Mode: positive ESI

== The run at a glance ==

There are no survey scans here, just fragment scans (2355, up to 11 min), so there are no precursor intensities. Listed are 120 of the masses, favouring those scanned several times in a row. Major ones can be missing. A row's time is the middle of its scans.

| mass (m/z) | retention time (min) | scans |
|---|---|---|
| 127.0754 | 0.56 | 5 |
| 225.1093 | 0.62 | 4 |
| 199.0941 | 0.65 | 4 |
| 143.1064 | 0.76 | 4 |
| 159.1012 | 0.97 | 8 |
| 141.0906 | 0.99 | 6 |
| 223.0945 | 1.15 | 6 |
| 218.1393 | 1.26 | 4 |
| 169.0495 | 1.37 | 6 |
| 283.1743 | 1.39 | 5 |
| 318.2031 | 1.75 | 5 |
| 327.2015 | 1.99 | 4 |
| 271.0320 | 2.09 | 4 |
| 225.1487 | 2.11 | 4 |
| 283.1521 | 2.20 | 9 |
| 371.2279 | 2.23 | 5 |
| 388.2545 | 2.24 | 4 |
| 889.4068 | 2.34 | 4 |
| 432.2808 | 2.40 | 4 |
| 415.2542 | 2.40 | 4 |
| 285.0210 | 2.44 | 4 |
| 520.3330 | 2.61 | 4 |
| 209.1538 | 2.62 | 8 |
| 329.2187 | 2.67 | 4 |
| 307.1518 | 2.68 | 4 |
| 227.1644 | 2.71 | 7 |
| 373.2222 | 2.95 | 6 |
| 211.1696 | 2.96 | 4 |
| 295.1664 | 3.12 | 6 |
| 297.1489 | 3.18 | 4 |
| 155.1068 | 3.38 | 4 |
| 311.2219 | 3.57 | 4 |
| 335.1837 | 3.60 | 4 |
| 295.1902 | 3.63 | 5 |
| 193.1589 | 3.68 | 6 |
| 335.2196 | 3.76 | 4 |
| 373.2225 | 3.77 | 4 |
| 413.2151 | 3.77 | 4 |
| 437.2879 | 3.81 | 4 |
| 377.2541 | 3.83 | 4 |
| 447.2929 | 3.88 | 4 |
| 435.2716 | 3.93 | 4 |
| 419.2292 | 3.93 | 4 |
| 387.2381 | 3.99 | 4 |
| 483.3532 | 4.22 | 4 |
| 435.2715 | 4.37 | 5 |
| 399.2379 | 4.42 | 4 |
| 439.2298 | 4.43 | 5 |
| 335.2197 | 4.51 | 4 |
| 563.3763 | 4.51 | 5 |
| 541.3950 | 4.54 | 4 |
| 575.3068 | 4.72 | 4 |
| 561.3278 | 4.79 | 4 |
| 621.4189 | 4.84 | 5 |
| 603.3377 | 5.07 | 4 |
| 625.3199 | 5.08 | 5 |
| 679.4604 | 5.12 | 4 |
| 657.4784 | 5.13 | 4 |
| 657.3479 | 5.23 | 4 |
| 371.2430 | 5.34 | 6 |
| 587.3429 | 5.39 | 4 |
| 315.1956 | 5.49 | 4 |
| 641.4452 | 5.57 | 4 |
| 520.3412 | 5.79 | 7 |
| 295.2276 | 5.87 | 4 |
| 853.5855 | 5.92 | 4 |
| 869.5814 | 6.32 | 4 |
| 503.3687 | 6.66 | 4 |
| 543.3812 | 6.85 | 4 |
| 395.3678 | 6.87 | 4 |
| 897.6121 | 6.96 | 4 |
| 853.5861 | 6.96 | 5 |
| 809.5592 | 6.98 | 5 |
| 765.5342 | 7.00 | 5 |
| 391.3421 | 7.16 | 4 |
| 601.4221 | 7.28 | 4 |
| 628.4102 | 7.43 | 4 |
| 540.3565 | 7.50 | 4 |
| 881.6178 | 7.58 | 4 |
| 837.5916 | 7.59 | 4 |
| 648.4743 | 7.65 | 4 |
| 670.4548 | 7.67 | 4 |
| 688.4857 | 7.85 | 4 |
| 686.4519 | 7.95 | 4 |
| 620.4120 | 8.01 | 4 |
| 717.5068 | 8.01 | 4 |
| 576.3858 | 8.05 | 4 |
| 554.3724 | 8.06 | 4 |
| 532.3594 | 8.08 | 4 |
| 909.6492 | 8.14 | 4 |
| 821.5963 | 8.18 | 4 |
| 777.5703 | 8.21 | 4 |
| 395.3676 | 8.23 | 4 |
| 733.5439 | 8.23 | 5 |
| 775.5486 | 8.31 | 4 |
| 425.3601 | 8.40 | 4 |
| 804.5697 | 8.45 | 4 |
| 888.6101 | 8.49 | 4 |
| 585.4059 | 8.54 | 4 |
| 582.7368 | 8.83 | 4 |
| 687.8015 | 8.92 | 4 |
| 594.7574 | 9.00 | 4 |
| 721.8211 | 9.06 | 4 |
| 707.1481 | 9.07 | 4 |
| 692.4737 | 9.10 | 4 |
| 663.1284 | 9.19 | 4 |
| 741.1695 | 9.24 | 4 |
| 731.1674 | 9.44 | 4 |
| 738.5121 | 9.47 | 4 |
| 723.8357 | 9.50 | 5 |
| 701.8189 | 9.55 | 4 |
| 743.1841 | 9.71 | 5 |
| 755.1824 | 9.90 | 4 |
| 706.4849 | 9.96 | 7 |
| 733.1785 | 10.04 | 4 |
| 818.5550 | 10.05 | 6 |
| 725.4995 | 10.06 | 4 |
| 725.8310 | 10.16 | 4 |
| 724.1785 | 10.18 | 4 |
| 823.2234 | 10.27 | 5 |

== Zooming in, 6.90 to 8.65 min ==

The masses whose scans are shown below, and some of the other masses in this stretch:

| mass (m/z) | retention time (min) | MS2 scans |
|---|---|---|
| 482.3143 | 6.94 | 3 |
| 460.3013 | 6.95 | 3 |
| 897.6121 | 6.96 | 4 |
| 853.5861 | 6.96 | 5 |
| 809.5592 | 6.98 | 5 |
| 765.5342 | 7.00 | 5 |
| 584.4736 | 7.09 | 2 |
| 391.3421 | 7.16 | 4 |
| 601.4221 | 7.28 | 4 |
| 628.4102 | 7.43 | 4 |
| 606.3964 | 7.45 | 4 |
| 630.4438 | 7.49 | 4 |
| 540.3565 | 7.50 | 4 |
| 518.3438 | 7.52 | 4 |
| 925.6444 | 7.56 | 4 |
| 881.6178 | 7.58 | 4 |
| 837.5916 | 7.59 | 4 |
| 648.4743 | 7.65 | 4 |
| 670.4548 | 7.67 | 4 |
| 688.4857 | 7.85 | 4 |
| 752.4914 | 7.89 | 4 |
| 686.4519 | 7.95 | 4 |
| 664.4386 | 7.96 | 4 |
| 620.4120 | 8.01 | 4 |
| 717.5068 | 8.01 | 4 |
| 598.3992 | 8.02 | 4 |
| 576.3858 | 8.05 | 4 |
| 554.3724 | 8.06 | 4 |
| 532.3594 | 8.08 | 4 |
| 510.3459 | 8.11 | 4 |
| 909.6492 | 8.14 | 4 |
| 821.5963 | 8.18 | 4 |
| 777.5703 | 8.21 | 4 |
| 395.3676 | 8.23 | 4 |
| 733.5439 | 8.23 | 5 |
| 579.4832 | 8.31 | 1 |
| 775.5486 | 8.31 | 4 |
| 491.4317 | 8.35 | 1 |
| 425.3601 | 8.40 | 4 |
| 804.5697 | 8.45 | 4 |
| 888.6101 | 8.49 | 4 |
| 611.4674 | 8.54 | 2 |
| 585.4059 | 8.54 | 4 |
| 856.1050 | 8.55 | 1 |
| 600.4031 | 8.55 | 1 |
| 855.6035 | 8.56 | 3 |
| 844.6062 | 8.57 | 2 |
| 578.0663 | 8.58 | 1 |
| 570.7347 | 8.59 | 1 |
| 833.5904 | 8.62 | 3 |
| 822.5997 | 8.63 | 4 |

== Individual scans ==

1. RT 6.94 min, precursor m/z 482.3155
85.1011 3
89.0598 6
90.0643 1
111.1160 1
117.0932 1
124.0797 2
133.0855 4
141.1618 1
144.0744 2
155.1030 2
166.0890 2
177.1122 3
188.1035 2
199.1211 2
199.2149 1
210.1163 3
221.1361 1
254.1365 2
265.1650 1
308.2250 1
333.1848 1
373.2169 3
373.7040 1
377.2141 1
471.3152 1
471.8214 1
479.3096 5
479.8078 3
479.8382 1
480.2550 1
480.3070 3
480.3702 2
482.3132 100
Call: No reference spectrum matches. Formula: undetermined. Low-mass fragments fit 89.0598 C4H9O2+, 85.1011 C6H13+. Possible markers: 89.0598 (polyethylene glycol unit).

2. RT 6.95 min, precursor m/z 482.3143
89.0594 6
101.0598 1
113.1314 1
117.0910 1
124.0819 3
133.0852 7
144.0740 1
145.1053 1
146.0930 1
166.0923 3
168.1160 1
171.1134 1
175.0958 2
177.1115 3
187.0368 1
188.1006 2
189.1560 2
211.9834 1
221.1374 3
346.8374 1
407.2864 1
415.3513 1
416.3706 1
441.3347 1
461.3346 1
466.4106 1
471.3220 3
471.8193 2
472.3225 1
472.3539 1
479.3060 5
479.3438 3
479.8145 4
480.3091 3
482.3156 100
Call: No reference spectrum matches. Formula: undetermined. Low-mass fragments fit 117.0910 C6H13O2+, 101.0598 C5H9O2+, 89.0594 C4H9O2+. Possible markers: 89.0594 (polyethylene glycol unit).

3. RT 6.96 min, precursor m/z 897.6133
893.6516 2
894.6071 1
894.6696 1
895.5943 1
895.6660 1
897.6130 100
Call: Tentative composition C44H90NaO16+. This ion alone may not settle the call.

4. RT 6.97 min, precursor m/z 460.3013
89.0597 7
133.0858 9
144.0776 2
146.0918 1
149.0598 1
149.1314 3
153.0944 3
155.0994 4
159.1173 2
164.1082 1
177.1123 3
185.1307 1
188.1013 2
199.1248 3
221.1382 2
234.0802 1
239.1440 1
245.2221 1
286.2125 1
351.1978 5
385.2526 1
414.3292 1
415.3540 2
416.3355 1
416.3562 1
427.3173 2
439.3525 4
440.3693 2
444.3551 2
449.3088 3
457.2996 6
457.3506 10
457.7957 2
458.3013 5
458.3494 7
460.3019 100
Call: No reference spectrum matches. Formula: undetermined. Low-mass fragments fit 159.1173 C12H15+, 146.0918 C5H12N3O2+, 133.0858 C6H13O3+, 89.0597 C4H9O2+. Possible markers: 133.0858 (polyethylene glycol unit), 89.0597 (polyethylene glycol unit).

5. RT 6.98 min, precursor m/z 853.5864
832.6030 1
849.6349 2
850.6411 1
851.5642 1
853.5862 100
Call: Tentative composition C42H86NaO15+. This ion alone may not settle the call.

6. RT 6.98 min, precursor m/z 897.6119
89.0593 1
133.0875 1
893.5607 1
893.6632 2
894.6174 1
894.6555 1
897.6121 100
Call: Tentative composition C44H90NaO16+. This ion alone may not settle the call.

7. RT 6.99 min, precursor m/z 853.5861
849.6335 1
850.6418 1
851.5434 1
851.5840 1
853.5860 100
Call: Tentative composition C42H86NaO15+. This ion alone may not settle the call.

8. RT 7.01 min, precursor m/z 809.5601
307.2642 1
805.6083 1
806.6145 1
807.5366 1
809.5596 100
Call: Tentative composition C40H82NaO14+. This ion alone may not settle the call.

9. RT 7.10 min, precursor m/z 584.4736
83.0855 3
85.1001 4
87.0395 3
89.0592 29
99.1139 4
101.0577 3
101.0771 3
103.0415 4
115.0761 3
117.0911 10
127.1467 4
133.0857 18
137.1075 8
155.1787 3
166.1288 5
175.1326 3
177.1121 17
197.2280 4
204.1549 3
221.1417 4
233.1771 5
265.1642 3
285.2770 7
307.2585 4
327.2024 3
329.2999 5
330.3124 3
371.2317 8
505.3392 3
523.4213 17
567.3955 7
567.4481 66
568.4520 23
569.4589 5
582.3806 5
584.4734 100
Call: Likely formula C30H62O9 ([M+NH4]+, ion C30H66NO9+). Confidence 0.92. Class: Organooxygen compounds.
Chance of each structure for C30H62O9 [M+NH4]+: CCCCCCCCCCCCCCOCCOCCOCCOCCOCCOCCOCCOCCO 0.51 | not listed 0.49
Peaks: 83.0855 = C6H11+ | 89.0592 = C4H9O2+ | 115.0761 = C6H11O2+ | 117.0911 = C6H13O2+ | 133.0857 = C6H13O3+ | 155.1787 = C11H23+ | 175.1326 = C9H19O3+ | 177.1121 = C8H17O4+ | 265.1642 = C12H25O6+ | 327.2024 = C14H31O8+ | 523.4213 = C28H59O8+ | 567.4481 = C30H63O9+ | 584.4734 = precursor

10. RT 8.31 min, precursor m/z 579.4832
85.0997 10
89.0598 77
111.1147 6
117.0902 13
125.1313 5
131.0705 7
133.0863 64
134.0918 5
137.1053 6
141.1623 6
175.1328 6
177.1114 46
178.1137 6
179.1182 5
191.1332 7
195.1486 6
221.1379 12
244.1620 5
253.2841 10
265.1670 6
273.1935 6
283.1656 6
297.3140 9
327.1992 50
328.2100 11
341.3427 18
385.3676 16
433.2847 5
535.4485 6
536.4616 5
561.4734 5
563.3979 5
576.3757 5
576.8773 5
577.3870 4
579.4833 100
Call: Likely formula C32H66O8 ([M+H]+, ion C32H67O8+). Confidence 0.92. Class: Organooxygen compounds.
Chance of each structure for C32H66O8 [M+H]+: CCCCCCCCCCCCCCCCCCOCCOCCOCCOCCOCCOCCOCCO 0.40 | not listed 0.60
Peaks: 117.0902 = C6H13O2+ | 131.0705 = C6H11O3+ | 175.1328 = C9H19O3+ | 297.3140 = C20H41O+ | 341.3427 = C22H45O2+ | 385.3676 = C24H49O3+ | 561.4734 = C32H65O7+ | 579.4833 = precursor

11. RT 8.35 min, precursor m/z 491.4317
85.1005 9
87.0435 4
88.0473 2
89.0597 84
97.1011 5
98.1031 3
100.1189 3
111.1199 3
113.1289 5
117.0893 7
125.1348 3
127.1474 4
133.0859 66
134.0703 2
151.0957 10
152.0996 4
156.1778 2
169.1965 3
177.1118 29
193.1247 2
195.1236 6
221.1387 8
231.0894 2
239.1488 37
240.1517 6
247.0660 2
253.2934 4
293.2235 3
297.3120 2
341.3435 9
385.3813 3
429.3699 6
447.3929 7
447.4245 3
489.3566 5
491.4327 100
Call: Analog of Laureth-5 (CCCCCCCCCCCCOCCOCCOCCOCCOCCO); mass difference +84.0939, +C6H12. Formula C28H58O6, [M+H]+. Likely change: C6H12 more (longer chain). Treat the relationship as a lead only.
Peaks: 85.1005 = C6H13+ | 97.1011 = C7H13+ | 127.1474 = C9H19+ | 151.0957 = C6H15O4+ | 239.1488 = C10H23O6+ | 491.4327 = precursor

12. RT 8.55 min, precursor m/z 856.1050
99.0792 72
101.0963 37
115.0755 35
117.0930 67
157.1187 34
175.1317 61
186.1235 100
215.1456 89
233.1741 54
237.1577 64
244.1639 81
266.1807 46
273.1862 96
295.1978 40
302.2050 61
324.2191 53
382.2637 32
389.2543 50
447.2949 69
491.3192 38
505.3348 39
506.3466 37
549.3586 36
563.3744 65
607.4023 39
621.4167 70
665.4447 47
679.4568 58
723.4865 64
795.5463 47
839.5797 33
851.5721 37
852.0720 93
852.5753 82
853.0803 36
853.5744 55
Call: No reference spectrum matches. Formula: undetermined. Low-mass fragments fit 115.0755 C6H11O2+, 101.0963 C6H13O+.

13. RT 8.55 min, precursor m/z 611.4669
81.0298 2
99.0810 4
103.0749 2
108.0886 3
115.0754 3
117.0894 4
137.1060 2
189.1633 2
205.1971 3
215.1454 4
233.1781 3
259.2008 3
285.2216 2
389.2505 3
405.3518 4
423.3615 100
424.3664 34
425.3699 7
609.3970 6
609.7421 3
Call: Tentative composition C39H63O5+. This scan alone may not settle the call. Confidence 0.82.
Peaks: 99.0810 = C6H11O+ | 423.3615 = C30H47O+

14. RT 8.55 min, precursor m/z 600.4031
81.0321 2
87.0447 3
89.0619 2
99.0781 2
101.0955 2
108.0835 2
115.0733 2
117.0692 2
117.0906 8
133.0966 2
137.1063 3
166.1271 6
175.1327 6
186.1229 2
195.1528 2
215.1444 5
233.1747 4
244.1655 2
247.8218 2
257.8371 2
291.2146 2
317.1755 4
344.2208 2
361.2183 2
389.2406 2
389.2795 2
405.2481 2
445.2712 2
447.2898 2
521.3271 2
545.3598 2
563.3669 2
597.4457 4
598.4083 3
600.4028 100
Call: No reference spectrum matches. Formula: undetermined. Low-mass fragments fit 133.0966 C5H13N2O2+, 117.0692 C9H9+, 87.0447 C4H7O2+.

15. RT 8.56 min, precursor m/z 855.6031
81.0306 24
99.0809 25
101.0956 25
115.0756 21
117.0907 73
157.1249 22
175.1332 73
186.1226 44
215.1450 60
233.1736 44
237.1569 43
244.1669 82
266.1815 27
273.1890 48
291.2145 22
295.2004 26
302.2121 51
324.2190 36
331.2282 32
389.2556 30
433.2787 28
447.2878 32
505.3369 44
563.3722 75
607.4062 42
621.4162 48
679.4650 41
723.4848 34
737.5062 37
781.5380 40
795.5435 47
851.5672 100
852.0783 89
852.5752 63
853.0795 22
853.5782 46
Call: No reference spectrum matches. Formula: undetermined. Low-mass fragments fit 115.0756 C6H11O2+, 99.0809 C6H11O+.

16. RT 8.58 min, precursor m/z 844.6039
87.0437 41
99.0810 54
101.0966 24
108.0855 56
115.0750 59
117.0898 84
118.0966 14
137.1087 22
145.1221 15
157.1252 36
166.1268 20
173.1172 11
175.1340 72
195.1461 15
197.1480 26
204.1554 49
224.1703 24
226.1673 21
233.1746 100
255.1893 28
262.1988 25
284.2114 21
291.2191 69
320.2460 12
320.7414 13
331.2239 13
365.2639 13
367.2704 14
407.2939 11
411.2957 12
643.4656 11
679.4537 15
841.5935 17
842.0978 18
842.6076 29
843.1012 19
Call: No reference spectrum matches. Formula: undetermined. Low-mass fragments fit 173.1172 C9H17O3+, 145.1221 C8H17O2+, 101.0966 C6H13O+, 99.0810 C6H11O+, 87.0437 C4H7O2+.

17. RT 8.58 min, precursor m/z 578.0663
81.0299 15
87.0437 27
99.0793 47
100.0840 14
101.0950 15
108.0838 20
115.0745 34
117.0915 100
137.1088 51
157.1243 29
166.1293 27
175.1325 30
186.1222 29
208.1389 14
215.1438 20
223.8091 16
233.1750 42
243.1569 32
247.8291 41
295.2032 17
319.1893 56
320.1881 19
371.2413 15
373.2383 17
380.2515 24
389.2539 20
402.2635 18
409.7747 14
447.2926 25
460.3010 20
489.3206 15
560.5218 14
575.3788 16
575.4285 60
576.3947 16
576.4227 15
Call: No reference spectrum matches. Formula: undetermined. Low-mass fragments fit 117.0915 C6H13O2+, 87.0437 C4H7O2+.

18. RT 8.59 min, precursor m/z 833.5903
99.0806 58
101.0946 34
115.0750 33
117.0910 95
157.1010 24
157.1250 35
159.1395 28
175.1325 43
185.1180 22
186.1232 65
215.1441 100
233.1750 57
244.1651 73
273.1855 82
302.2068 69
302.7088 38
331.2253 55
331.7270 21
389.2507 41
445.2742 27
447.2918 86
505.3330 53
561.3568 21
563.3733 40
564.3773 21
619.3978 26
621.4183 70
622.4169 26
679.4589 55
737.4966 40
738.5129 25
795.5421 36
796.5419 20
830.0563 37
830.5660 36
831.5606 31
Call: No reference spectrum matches. Formula: undetermined. Low-mass fragments fit 157.1010 C12H13+, 117.0910 C6H13O2+, 99.0806 C6H11O+.

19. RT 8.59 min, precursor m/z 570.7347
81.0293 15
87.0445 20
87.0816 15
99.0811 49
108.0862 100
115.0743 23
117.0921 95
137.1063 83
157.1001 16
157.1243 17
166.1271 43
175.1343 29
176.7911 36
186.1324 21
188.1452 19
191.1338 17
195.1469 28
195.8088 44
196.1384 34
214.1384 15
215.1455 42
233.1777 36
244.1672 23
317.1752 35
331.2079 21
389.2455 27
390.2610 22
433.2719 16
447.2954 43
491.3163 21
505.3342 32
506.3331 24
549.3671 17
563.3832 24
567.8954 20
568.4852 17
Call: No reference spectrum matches. Formula: undetermined. Low-mass fragments fit 99.0811 C6H11O+, 87.0445 C4H7O2+.

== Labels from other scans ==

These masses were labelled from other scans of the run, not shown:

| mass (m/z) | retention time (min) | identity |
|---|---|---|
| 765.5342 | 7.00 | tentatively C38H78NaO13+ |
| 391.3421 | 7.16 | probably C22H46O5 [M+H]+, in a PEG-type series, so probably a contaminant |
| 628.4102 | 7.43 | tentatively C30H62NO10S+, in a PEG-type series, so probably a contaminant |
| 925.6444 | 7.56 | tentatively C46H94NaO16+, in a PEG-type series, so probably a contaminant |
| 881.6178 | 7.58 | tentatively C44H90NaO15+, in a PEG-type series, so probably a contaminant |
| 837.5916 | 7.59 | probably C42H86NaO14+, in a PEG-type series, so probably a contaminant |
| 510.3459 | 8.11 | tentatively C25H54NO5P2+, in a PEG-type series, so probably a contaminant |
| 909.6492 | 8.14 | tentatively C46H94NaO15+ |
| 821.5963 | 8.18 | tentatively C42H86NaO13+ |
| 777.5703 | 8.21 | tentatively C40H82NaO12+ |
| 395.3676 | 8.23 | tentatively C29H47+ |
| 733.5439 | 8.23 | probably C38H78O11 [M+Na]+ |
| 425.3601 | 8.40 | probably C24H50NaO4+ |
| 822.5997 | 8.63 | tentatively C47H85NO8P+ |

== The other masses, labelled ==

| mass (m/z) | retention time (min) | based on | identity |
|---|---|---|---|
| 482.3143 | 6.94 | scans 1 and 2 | unassigned |
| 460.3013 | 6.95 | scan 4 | unassigned |
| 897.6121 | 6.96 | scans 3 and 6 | tentatively C44H90NaO16+ |
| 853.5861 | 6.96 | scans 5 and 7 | tentatively C42H86NaO15+ |
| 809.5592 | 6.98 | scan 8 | tentatively C40H82NaO14+ |
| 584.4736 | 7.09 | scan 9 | probably C30H62O9 [M+NH4]+ |
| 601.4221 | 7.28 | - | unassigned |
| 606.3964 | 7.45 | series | likely an ethoxylated polymer, one of a series 44.026 Da apart in neutral mass |
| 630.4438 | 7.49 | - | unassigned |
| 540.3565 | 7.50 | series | likely an ethoxylated polymer, one of a series 44.026 Da apart in neutral mass |
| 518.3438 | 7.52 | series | likely an ethoxylated polymer, one of a series 44.026 Da apart in neutral mass |
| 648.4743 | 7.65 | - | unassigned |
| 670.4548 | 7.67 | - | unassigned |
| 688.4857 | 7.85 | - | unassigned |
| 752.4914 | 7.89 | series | likely an ethoxylated polymer, one of a series 44.026 Da apart in neutral mass |
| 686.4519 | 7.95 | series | likely an ethoxylated polymer, one of a series 44.026 Da apart in neutral mass |
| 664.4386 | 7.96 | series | likely an ethoxylated polymer, one of a series 44.026 Da apart in neutral mass |
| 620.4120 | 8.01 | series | likely an ethoxylated polymer, one of a series 44.026 Da apart in neutral mass |
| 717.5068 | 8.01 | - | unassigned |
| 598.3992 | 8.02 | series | likely an ethoxylated polymer, one of a series 44.026 Da apart in neutral mass |
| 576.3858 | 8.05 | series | likely an ethoxylated polymer, one of a series 44.026 Da apart in neutral mass |
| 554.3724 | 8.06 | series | likely an ethoxylated polymer, one of a series 44.026 Da apart in neutral mass |
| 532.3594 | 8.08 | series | likely an ethoxylated polymer, one of a series 44.026 Da apart in neutral mass |
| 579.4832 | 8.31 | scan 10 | probably C32H66O8 [M+H]+ |
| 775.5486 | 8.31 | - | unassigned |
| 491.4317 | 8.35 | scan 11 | probably C28H58O6 [M+H]+ |
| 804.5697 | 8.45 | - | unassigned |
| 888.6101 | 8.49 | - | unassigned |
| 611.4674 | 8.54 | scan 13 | tentatively C39H63O5+ |
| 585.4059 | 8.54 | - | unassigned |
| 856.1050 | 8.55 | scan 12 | unassigned |
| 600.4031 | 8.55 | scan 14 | unassigned |
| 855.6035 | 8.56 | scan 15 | unassigned |
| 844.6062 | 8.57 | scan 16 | unassigned |
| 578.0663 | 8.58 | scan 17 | unassigned |
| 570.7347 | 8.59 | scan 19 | unassigned |
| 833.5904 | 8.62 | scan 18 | unassigned |